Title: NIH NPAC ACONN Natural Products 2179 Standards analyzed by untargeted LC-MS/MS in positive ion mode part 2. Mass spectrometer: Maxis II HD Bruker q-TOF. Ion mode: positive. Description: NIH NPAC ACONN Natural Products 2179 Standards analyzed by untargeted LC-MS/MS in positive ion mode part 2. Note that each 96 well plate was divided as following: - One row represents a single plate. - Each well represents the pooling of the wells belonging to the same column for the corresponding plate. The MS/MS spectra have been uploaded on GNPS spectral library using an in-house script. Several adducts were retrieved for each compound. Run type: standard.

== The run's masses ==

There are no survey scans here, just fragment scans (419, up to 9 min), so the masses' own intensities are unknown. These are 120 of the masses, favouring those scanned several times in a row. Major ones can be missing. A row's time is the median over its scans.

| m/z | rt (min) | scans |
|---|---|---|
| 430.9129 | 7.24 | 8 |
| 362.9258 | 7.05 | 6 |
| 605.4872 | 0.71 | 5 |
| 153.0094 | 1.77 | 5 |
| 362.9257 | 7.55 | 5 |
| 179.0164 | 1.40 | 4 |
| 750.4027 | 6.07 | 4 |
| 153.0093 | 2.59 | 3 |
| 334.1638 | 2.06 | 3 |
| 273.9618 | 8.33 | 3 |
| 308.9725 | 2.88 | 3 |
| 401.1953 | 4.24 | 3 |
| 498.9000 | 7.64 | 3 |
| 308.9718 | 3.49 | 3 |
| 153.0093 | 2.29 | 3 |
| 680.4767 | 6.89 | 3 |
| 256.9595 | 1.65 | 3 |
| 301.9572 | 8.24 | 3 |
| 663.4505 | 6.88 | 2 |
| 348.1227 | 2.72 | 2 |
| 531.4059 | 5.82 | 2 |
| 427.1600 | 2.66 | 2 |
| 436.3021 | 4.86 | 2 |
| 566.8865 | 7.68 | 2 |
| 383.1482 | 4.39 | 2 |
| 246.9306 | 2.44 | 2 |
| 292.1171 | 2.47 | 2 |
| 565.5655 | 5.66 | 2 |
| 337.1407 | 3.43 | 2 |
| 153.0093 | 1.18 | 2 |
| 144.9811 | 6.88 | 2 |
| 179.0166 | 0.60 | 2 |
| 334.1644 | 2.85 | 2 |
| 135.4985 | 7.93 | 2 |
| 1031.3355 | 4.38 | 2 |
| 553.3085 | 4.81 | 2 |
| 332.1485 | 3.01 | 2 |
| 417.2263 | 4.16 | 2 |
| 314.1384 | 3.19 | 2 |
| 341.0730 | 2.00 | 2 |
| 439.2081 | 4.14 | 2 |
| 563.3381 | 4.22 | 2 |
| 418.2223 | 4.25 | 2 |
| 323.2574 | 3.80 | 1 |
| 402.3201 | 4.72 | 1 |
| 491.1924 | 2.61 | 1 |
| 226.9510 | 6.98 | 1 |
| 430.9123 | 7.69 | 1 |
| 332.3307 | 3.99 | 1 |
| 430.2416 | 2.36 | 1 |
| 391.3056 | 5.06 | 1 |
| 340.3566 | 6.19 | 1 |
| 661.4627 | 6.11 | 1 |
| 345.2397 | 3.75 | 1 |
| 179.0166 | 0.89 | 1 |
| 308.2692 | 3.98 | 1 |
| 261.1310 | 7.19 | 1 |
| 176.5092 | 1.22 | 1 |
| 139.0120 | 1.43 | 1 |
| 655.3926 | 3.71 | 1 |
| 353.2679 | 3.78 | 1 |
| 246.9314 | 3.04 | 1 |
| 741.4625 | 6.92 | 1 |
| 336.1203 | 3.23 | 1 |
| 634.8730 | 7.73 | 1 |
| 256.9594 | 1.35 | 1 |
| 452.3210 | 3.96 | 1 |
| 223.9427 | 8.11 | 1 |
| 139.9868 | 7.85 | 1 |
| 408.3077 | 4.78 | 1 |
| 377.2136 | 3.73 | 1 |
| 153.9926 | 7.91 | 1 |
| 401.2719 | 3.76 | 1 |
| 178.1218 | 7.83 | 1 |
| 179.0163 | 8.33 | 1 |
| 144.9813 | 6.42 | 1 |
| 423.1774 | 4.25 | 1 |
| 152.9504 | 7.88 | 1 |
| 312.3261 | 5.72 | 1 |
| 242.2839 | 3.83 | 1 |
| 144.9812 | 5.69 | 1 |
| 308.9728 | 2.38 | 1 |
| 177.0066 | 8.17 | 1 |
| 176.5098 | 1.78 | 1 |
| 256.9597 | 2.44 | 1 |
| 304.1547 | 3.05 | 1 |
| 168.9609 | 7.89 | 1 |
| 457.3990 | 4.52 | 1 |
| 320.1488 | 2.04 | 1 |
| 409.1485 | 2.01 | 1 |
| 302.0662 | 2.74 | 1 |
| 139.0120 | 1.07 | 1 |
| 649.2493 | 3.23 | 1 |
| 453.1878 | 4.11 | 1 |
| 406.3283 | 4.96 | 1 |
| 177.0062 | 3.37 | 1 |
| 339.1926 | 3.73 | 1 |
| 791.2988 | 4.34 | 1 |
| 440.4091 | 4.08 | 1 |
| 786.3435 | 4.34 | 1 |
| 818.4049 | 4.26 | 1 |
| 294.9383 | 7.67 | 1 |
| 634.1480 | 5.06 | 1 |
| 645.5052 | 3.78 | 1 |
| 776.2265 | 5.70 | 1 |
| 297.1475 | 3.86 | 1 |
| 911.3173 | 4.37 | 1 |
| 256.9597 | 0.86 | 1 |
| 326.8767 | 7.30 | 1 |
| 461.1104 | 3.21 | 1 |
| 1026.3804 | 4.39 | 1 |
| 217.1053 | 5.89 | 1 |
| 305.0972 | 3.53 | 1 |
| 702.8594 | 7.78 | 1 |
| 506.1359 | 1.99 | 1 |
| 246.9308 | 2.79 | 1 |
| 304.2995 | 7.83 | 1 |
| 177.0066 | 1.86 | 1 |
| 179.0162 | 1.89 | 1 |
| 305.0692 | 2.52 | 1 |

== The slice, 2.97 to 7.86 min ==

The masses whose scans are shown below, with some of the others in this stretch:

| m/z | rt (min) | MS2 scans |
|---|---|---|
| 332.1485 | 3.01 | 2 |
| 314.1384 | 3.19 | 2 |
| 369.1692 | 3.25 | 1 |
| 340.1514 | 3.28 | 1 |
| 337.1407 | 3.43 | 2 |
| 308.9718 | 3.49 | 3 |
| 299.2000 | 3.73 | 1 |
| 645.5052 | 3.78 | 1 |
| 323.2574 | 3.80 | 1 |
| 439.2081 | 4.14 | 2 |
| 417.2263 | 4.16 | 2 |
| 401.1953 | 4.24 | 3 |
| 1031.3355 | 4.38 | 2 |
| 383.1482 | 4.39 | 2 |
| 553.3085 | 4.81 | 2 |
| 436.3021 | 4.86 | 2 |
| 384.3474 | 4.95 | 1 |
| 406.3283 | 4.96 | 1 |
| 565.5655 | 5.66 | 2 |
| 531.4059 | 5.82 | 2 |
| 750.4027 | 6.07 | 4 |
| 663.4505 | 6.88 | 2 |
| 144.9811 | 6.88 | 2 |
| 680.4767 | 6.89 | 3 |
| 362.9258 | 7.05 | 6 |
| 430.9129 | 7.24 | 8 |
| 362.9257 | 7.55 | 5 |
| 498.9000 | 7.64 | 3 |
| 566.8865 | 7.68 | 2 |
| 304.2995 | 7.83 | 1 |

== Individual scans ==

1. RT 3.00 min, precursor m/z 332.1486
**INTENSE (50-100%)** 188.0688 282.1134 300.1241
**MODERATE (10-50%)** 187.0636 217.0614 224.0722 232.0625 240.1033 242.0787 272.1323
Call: Ion formula C18H22NO5+; adduct and structure open.

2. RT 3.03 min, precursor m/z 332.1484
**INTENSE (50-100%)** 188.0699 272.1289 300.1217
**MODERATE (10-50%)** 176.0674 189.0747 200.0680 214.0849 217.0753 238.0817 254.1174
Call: Ion formula C18H22NO5+; adduct and structure open.

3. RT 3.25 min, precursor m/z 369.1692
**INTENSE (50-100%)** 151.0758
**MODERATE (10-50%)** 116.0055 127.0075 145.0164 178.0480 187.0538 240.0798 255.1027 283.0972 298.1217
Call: Ion formula C22H25O5+; adduct and structure open.
Possible structures for C22H26O6 [M+H-H2O]+ (probability):
- eudesmin, COc1ccc(C2OCC3C(c4ccc(OC)c(OC)c4)OCC23)cc1OC (0.28)
- other (0.72)

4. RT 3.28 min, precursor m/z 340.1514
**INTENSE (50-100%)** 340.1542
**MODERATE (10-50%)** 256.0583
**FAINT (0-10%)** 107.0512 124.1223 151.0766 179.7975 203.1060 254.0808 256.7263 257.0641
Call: C18H23NO4, seen as [M+Na]+; assigned to COc1c2c(nc3occc13)C(CC=C(C)C)(OC)C(O)CC2.
Possible structures for C18H23NO4 [M+Na]+ (probability):
- COc1c2c(nc3occc13)C(CC=C(C)C)(OC)C(O)CC2 (1.00)
- other (0.00)

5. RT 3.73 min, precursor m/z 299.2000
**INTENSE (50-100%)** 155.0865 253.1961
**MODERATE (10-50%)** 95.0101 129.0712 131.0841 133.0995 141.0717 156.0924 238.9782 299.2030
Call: Ion formula C20H27O2+; adduct and structure open.

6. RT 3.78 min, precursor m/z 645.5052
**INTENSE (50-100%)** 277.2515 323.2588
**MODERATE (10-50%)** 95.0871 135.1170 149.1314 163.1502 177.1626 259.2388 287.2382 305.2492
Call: Ion formula C40H69O6+; adduct and structure open.

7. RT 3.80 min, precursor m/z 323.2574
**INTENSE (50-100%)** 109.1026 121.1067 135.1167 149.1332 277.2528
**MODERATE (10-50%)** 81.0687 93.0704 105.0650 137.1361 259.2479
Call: Ion formula C20H35O3+; adduct and structure open.
Possible structures for C20H34O3 [M+H]+ (probability):
- Imbricatolic Acid, C=C1CCC2C(C)(C(=O)O)CCCC2(C)C1CCC(C)CCO (0.39)
- other (0.61)

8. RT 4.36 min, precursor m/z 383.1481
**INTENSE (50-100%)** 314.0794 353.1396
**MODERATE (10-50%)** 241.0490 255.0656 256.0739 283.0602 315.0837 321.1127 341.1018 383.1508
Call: Ion formula C22H23O6+; adduct and structure open. Likely class: Tannins.

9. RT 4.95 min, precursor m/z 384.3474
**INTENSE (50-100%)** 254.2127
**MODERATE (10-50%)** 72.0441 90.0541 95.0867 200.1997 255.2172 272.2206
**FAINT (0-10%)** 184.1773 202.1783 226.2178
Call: Ion C23H46NO3+, likely [M+H]+ of C23H45NO3; structure open.

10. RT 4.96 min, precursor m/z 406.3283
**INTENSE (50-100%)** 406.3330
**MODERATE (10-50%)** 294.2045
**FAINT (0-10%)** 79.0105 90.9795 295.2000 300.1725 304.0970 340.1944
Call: Appears at about the same time as scan 9, and together they fit one molecule, C23H45NO3, as [M+H]+ there and [M+Na]+ here. So this ion is probably C23H45NNaO3+.

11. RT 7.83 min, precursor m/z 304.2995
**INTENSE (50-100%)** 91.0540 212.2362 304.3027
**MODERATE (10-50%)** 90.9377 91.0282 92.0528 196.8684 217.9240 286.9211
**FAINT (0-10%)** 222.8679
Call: Ion formula C21H38N+; adduct and structure open. Likely class: Benzene and substituted derivatives.

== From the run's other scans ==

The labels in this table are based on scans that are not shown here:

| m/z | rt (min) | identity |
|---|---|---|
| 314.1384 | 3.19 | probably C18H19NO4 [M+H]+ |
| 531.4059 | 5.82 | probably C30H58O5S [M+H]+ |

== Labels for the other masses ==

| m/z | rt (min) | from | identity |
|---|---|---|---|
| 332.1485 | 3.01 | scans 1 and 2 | C18H22NO5+ |
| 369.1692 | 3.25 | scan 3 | C22H25O5+ |
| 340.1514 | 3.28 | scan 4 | COc1c2c(nc3occc13)C(CC=C(C)C)(OC)C(O)CC2, C18H23NO4 [M+Na]+ |
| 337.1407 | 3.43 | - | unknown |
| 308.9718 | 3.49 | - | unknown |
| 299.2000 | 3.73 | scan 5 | C20H27O2+ |
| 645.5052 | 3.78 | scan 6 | C40H69O6+ |
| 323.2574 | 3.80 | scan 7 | C20H35O3+ |
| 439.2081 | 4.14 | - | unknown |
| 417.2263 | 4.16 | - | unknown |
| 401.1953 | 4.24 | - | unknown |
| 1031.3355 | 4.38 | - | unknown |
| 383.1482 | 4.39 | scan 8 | C22H23O6+ |
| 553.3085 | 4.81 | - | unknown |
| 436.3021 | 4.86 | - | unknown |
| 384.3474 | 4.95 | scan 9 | probably C23H45NO3 [M+H]+ |
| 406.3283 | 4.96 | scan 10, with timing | probably [M+Na]+ of the molecule that gives 384.3474 (C23H45NO3) |
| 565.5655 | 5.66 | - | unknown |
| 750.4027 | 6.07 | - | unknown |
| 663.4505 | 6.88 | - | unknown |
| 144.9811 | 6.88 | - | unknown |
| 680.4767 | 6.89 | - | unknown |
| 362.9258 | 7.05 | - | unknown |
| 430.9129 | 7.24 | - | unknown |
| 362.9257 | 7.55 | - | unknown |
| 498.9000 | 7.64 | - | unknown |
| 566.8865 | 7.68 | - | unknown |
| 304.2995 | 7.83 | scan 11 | C21H38N+ |

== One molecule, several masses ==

- At 4.95 min, 2 masses probably come from one molecule, C23H45NO3: 384.3474 [M+H]+ and 406.3283 [M+Na]+.